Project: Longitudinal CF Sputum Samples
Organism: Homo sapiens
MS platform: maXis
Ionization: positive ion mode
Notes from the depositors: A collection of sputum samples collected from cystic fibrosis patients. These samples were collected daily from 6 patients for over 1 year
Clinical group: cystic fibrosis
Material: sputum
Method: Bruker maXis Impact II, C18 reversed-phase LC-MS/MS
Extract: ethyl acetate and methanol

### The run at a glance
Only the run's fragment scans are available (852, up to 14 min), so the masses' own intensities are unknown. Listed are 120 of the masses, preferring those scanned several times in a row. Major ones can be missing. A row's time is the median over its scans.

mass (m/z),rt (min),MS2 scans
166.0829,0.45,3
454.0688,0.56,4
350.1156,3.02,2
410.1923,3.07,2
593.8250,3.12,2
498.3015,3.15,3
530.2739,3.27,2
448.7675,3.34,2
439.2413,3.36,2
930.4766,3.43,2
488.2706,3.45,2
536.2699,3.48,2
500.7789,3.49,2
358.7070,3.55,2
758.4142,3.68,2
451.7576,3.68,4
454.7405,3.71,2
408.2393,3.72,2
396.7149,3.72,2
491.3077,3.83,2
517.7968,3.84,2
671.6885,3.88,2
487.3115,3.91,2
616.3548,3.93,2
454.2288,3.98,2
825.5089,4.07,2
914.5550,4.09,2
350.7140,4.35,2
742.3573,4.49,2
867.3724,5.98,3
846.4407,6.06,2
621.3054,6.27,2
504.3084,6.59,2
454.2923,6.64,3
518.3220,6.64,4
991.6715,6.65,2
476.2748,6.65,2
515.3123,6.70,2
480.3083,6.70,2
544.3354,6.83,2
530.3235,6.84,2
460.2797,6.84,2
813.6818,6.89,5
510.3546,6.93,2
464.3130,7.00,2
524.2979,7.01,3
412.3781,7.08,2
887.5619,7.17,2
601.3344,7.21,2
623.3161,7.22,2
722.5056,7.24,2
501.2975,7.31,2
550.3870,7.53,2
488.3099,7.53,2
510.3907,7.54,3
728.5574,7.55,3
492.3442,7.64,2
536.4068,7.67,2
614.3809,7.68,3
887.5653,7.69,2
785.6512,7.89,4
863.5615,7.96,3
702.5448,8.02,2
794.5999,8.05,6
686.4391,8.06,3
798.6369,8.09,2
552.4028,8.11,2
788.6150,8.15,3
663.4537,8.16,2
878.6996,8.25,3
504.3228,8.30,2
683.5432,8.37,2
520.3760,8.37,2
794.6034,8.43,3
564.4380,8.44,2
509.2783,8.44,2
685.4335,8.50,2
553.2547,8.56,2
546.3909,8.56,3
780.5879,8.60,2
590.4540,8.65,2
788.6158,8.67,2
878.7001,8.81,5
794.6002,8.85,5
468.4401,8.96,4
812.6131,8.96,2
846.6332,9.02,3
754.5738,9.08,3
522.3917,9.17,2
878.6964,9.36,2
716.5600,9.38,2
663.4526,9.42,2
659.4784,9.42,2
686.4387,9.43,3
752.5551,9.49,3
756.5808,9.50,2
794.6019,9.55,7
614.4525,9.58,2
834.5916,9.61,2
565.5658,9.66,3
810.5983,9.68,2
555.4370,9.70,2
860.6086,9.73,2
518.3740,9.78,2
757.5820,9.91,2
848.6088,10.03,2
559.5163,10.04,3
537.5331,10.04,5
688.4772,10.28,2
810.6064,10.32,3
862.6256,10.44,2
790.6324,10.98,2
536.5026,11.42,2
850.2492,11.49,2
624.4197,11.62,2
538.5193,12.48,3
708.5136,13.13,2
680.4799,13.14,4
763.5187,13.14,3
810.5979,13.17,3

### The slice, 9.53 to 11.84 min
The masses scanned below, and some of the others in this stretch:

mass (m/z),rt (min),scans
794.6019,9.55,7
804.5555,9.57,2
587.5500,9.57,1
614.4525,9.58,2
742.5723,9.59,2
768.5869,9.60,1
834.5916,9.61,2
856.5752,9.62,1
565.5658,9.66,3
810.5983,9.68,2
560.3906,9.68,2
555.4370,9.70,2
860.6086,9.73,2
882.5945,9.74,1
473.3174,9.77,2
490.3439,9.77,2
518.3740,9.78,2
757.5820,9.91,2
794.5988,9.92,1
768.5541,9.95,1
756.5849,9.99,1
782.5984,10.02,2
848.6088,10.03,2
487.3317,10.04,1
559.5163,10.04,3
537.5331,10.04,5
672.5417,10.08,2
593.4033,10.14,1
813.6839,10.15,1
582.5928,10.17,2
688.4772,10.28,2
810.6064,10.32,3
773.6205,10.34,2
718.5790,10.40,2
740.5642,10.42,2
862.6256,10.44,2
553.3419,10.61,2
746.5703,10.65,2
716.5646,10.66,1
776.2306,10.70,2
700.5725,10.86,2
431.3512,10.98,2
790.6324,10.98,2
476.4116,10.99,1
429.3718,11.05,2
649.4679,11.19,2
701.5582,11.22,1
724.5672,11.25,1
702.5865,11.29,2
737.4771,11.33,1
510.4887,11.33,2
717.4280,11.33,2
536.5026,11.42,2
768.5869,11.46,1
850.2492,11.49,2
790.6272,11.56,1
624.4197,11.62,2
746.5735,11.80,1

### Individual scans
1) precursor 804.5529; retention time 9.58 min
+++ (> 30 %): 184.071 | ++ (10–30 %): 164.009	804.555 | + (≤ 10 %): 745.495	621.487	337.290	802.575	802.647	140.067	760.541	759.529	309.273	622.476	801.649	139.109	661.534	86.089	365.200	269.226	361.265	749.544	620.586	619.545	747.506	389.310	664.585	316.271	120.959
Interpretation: Lipid: PC 38:7 (C46H78NO8P, [M+H]+).
Assigned peaks: 164.009 = C4H7NO4P+; 269.226 = C20H29+; 337.290 = C25H37+; 749.544 = C44H78O7P+ (C2HNO lost); 759.529 = C45H76O7P+ (CH3NO lost); 804.555 = C46H79NO8P+ (precursor)

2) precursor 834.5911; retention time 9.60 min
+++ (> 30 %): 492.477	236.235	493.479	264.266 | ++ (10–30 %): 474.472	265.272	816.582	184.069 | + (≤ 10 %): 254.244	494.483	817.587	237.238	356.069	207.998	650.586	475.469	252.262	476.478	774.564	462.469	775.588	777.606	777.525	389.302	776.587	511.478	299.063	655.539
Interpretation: Likely formula C44H83NO13 ([M+H]+, ion C44H84NO13+). Likely class: Sphingolipids.
Assigned peaks: 236.235 = C16H30N+; 264.266 = C18H34N+; 492.477 = C32H62NO2+; 774.564 = C42H80NO11+ (C2H4O2 lost); 816.582 = C44H82NO12+ (H2O lost)

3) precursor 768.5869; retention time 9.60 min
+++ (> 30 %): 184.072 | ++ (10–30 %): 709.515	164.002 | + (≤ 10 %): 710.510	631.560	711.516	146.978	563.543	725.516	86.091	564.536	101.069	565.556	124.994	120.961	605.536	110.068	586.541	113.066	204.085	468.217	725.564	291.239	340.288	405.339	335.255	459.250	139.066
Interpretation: Tentatively the lipid PC O-36:4 (C44H82NO7P, [M+H]+). This scan alone may not settle the call.
Assigned peaks: 564.536 = C36H70NO3+; 709.515 = C41H74O7P+ (C3H9N lost); 710.510 = C40H73NO7P+ (C4H10 lost)

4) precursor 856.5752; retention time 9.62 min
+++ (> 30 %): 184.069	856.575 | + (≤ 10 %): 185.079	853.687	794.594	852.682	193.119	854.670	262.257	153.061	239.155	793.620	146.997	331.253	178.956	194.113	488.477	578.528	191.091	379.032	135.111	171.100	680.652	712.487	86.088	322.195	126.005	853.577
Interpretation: Elutes with scan 2, and together they fit one molecule, C44H83NO13, as [M+H]+ there and [M+Na]+ here. From this scan alone: Tentative composition C50H83NO8P+. This scan alone may not settle the call.

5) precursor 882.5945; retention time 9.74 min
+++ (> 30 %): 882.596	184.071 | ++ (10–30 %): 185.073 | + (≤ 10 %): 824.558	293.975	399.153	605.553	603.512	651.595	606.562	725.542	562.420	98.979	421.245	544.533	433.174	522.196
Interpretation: Fragments are those of a phosphatidylcholine. Mass fits PC 44:10, C52H84NO8P, as [M+H]+.
Assigned peaks: 605.553 = C39H73O4+; 824.558 = C49H79NO7P+ (C3H6O lost); 882.596 = C52H85NO8P+ (precursor)

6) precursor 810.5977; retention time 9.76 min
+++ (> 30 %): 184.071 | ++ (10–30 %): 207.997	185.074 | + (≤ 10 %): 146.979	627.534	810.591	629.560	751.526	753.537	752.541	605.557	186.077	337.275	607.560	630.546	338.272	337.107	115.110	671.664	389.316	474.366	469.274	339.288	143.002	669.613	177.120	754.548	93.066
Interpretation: Likely formula C46H84NO8P ([M+H]+, ion C46H85NO8P+). Likely class: Glycerophospholipids. This scan alone may not settle the call.
Assigned peaks: 627.534 = C41H71O4+; 810.591 = C46H85NO8P+ (precursor)

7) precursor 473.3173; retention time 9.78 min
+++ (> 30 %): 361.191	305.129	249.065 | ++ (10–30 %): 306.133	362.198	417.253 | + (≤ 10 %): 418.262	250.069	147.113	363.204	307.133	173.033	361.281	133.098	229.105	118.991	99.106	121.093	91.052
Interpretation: Likely formula C29H45O3P ([M+H]+, ion C29H46O3P+). Likely class: Benzene and substituted derivatives.
Assigned peaks: 249.065 = C13H14O3P+; 305.129 = C17H22O3P+; 361.191 = C21H30O3P+; 417.253 = C25H38O3P+ (C4H8 lost)
Ranked candidates for C29H45O3P [M+H]+: CC(C)(C)c1ccc(OP(C)(=O)Oc2ccc(C(C)(C)C)cc2C(C)(C)C)c(C(C)(C)C)c1 (0.25); bis(2,4-ditert-butylphenyl) methyl phosphite, COP(Oc1ccc(C(C)(C)C)cc1C(C)(C)C)Oc1ccc(C(C)(C)C)cc1C(C)(C)C (0.14); Cc1cc(C(C)(C)C)c(OP(O)Oc2ccc(C(C)(C)C)cc2C(C)(C)C)c(C(C)(C)C)c1 (0.11); something else (0.50)

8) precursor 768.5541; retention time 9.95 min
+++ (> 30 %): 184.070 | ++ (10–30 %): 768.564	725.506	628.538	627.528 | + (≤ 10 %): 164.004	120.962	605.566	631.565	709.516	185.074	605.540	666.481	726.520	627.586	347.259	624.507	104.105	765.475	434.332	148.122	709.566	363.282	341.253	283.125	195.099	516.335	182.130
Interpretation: Tentative composition C43H79NO8P+.

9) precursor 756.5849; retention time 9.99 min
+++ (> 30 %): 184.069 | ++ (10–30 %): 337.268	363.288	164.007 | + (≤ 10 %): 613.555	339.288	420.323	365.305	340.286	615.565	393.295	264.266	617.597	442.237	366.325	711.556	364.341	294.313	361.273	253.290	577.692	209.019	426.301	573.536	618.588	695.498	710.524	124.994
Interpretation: Tentative composition C43H83NO7P+. This scan alone may not settle the call.

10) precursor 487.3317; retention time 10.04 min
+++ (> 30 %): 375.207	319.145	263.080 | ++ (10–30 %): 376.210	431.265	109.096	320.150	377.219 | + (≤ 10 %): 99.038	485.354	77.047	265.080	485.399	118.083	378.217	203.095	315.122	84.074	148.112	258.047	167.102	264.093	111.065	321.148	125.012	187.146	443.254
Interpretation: Likely formula C30H47O3P ([M+H]+, ion C30H48O3P+). Likely class: Benzene and substituted derivatives. This scan alone may not settle the call.
Assigned peaks: 187.146 = C14H19+; 263.080 = C14H16O3P+; 319.145 = C18H24O3P+; 375.207 = C22H32O3P+
Ranked candidates for C30H47O3P [M+H]+: CCP(=O)(Oc1ccc(C(C)(C)C)cc1C(C)(C)C)Oc1ccc(C(C)(C)C)cc1C(C)(C)C (in silico) (0.10); bis(2,4-ditert-butylphenyl) ethyl phosphite, CCOP(Oc1ccc(C(C)(C)C)cc1C(C)(C)C)Oc1ccc(C(C)(C)C)cc1C(C)(C)C (0.04); bis(2,4-ditert-butyl-6-methylphenyl) hydrogen phosphite, Cc1cc(C(C)(C)C)cc(C(C)(C)C)c1OP(O)Oc1c(C)cc(C(C)(C)C)cc1C(C)(C)C (0.03); something else (0.83)

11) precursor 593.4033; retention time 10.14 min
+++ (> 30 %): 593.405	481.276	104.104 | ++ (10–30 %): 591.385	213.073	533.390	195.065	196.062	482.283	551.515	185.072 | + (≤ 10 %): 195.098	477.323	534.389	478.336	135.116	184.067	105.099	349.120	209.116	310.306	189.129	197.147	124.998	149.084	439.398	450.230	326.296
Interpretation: Tentative composition C32H58NaO8+. This scan alone may not settle the call.

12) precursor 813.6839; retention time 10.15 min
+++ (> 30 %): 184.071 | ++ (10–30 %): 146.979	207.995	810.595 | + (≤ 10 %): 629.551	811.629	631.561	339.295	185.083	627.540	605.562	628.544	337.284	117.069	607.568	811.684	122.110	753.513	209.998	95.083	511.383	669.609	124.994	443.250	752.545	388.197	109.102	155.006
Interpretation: Tentative composition C47H94N2O6P+. Much of the strong signal is not assigned to this ion.

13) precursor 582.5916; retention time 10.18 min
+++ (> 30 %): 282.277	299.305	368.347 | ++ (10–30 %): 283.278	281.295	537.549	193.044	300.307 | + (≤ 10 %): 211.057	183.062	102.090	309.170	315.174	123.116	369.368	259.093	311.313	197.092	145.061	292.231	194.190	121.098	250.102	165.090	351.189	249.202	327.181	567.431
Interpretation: The ion is C36H76N3O2+. This ion alone may not settle the call.
Assigned peaks: 102.090 = C5H12NO+; 121.098 = C4H13N2O2+; 123.116 = C9H15+; 165.090 = C10H13O2+; 194.190 = C13H24N+; 281.295 = C18H37N2+; 282.277 = C18H36NO+; 299.305 = C18H39N2O+

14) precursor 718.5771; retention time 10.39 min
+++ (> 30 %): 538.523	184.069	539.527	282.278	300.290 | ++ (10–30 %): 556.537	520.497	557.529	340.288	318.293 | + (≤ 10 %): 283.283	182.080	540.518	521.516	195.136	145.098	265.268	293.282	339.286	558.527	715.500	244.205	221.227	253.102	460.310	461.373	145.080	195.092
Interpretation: Tentative composition C40H80NO9+.

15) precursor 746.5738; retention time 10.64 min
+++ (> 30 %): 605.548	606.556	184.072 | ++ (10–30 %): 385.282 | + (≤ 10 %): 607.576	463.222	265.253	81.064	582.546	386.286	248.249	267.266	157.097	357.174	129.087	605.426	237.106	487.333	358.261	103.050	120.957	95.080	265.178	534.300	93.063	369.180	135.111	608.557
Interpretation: Tentative composition C41H81NO8P+. Likely class: Glycerophospholipids.
Assigned peaks: 265.178 = C16H25O3+; 265.253 = C18H33O+; 267.266 = C18H35O+; 582.546 = C36H72NO4+; 605.548 = C39H73O4+; 606.556 = C35H77NO4P+

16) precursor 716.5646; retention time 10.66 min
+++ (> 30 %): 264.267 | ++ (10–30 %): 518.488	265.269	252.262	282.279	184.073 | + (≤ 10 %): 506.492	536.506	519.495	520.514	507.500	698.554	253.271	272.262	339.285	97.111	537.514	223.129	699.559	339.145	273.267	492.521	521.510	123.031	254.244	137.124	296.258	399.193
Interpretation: C40H77NO9, [M+H]+: HexCer 34:1;O3 or an isomer (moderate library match). Belongs to hexosylceramide.
Assigned peaks: 264.267 = C18H34N+; 282.279 = C18H36NO+; 506.492 = C33H64NO2+; 518.488 = C34H64NO2+; 536.506 = C34H66NO3+

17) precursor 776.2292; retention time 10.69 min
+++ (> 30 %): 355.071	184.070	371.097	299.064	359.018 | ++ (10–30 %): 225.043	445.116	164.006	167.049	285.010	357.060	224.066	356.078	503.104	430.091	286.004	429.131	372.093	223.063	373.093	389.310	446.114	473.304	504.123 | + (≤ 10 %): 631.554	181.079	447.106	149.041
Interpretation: Likely siloxane background ion. This scan alone may not settle the call.

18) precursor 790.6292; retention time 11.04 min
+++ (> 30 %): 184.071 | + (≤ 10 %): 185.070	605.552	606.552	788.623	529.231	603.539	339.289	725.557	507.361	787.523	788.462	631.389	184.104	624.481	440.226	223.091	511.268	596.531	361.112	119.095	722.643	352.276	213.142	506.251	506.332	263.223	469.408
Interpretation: The ion is C44H89NO8P+.

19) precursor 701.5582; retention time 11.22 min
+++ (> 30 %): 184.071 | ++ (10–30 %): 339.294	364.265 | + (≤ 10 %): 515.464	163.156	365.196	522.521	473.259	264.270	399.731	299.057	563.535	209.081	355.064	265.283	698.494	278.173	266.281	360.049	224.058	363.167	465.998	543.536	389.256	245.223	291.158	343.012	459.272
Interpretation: [M+H]+ of SM 34:2;O2, C39H77N2O6P (rule-based lipid annotation).
Assigned peaks: 245.223 = C13H29N2O2+; 264.270 = C18H34N+; 266.281 = C18H36N+; 278.173 = C16H24NO3+; 389.256 = C19H38N2O4P+; 522.521 = C34H68NO2+

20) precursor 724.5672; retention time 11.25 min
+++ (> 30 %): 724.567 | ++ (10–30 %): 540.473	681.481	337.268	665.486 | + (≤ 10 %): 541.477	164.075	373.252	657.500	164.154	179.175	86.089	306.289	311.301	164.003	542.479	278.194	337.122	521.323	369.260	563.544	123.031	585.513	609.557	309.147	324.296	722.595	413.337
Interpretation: Tentative composition C42H78NO8+. This scan alone may not settle the call.

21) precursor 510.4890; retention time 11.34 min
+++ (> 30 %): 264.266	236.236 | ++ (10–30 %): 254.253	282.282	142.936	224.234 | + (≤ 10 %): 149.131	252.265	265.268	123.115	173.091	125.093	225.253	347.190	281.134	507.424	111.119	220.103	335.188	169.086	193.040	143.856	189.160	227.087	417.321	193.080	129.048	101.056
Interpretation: Tentatively the lipid Cer 32:1;O2 (C32H63NO3, [M+H]+).
Assigned peaks: 149.131 = C11H17+; 169.086 = C9H13O3+; 236.236 = C16H30N+; 264.266 = C18H34N+

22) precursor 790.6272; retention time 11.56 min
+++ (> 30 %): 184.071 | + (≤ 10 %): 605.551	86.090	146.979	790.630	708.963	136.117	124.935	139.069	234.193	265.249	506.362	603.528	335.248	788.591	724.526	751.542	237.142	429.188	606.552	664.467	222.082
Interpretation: The ion is C44H89NO8P+. Likely class: Glycerophospholipids.
Assigned peaks: 605.551 = C39H73O4+; 790.630 = C44H89NO8P+ (precursor)

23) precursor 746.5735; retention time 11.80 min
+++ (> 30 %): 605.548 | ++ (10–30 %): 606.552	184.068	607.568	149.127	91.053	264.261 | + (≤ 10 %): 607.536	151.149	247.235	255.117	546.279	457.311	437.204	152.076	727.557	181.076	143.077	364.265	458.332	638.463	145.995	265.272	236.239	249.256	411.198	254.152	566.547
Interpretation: Tentative composition C41H81NO8P+. Likely class: Glycerophospholipids.
Assigned peaks: 91.053 = C7H7+; 151.149 = C11H19+; 236.239 = C16H30N+; 249.256 = C18H33+; 255.117 = C20H15+; 566.547 = C36H72NO3+; 605.548 = C39H73O4+; 607.536 = C35H76O5P+; 607.568 = C39H75O4+

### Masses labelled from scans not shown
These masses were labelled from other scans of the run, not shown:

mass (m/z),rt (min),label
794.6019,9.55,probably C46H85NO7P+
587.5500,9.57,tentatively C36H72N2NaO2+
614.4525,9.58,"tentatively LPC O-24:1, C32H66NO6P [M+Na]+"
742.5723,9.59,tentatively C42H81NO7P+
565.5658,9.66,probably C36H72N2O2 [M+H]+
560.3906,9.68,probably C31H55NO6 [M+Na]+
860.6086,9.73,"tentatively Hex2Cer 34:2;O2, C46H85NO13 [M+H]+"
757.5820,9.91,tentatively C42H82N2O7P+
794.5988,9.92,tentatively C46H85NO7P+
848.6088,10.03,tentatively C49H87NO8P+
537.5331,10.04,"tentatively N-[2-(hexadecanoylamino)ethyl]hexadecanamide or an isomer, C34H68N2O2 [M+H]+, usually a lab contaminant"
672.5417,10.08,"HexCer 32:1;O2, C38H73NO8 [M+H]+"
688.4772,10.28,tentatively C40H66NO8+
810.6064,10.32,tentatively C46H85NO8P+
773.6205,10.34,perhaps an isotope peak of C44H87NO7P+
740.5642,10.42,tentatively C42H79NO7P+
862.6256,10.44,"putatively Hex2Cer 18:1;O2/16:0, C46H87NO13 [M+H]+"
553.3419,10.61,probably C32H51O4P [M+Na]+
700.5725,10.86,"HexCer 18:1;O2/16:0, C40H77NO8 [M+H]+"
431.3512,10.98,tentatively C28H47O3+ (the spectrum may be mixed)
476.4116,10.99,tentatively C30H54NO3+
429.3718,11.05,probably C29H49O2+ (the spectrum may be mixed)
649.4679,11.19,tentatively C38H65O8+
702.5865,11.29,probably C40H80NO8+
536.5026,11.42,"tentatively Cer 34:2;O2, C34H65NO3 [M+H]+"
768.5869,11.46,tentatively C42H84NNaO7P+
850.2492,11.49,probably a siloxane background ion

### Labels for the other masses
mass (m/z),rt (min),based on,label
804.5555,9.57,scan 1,"PC 38:7, C46H78NO8P [M+H]+"
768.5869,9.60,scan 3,"tentatively PC O-36:4, C44H82NO7P [M+H]+"
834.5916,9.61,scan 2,probably C44H83NO13 [M+H]+
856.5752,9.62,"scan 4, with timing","tentatively C50H83NO8P+, though it may just be [M+Na]+ of the molecule that gives 834.5916 (C44H83NO13)"
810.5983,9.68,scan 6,probably C46H84NO8P [M+H]+
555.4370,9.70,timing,probably [M+NH4]+ of the molecule that gives 560.3906 (C31H55NO6)
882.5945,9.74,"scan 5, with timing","PC 44:10, C52H84NO8P [M+H]+, though it may just be [M+Na]+ of the molecule that gives 860.6086 (tentatively Hex2Cer 34:2;O2)"
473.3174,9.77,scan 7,probably C29H45O3P [M+H]+
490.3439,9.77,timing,probably [M+NH4]+ of the molecule that gives 473.3174 (C29H45O3P)
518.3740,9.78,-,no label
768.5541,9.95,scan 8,tentatively C43H79NO8P+
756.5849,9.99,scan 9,tentatively C43H83NO7P+
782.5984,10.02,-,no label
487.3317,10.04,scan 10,probably C30H47O3P [M+H]+
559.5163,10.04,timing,"probably [M+Na]+ of the molecule that gives 537.5331 (tentatively N-[2-(hexadecanoylamino)ethyl]hexadecanamide or an isomer), usually a lab contaminant"
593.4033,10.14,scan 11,tentatively C32H58NaO8+
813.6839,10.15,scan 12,tentatively C47H94N2O6P+ (the spectrum may be mixed)
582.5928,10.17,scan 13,probably C36H76N3O2+
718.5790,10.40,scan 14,tentatively C40H80NO9+
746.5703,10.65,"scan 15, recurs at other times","tentatively C41H81NO8P+ (perhaps background, or a peak's tail)"
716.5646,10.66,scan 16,"tentatively HexCer 34:1;O3 or an isomer, C40H77NO9 [M+H]+"
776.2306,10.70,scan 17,probably a siloxane background ion
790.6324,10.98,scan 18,probably C44H89NO8P+
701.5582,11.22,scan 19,"SM 34:2;O2, C39H77N2O6P [M+H]+"
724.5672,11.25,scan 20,tentatively C42H78NO8+
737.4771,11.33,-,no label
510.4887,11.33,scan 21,"tentatively Cer 32:1;O2, C32H63NO3 [M+H]+"
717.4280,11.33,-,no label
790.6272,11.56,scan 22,C44H89NO8P+
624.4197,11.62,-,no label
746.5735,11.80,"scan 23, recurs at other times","tentatively C41H81NO8P+ (perhaps background, or a peak's tail)"

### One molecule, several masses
- At 9.68 min, 2 masses probably come from one molecule, C31H55NO6: 560.3906 [M+Na]+ and 555.4370 [M+NH4]+.
- At 9.77 min, 2 masses probably come from one molecule, C29H45O3P: 473.3174 [M+H]+ and 490.3439 [M+NH4]+.
- At 10.04 min, 2 masses probably come from one molecule, tentatively N-[2-(hexadecanoylamino)ethyl]hexadecanamide or an isomer (C34H68N2O2), usually a lab contaminant: 537.5331 [M+H]+ and 559.5163 [M+Na]+.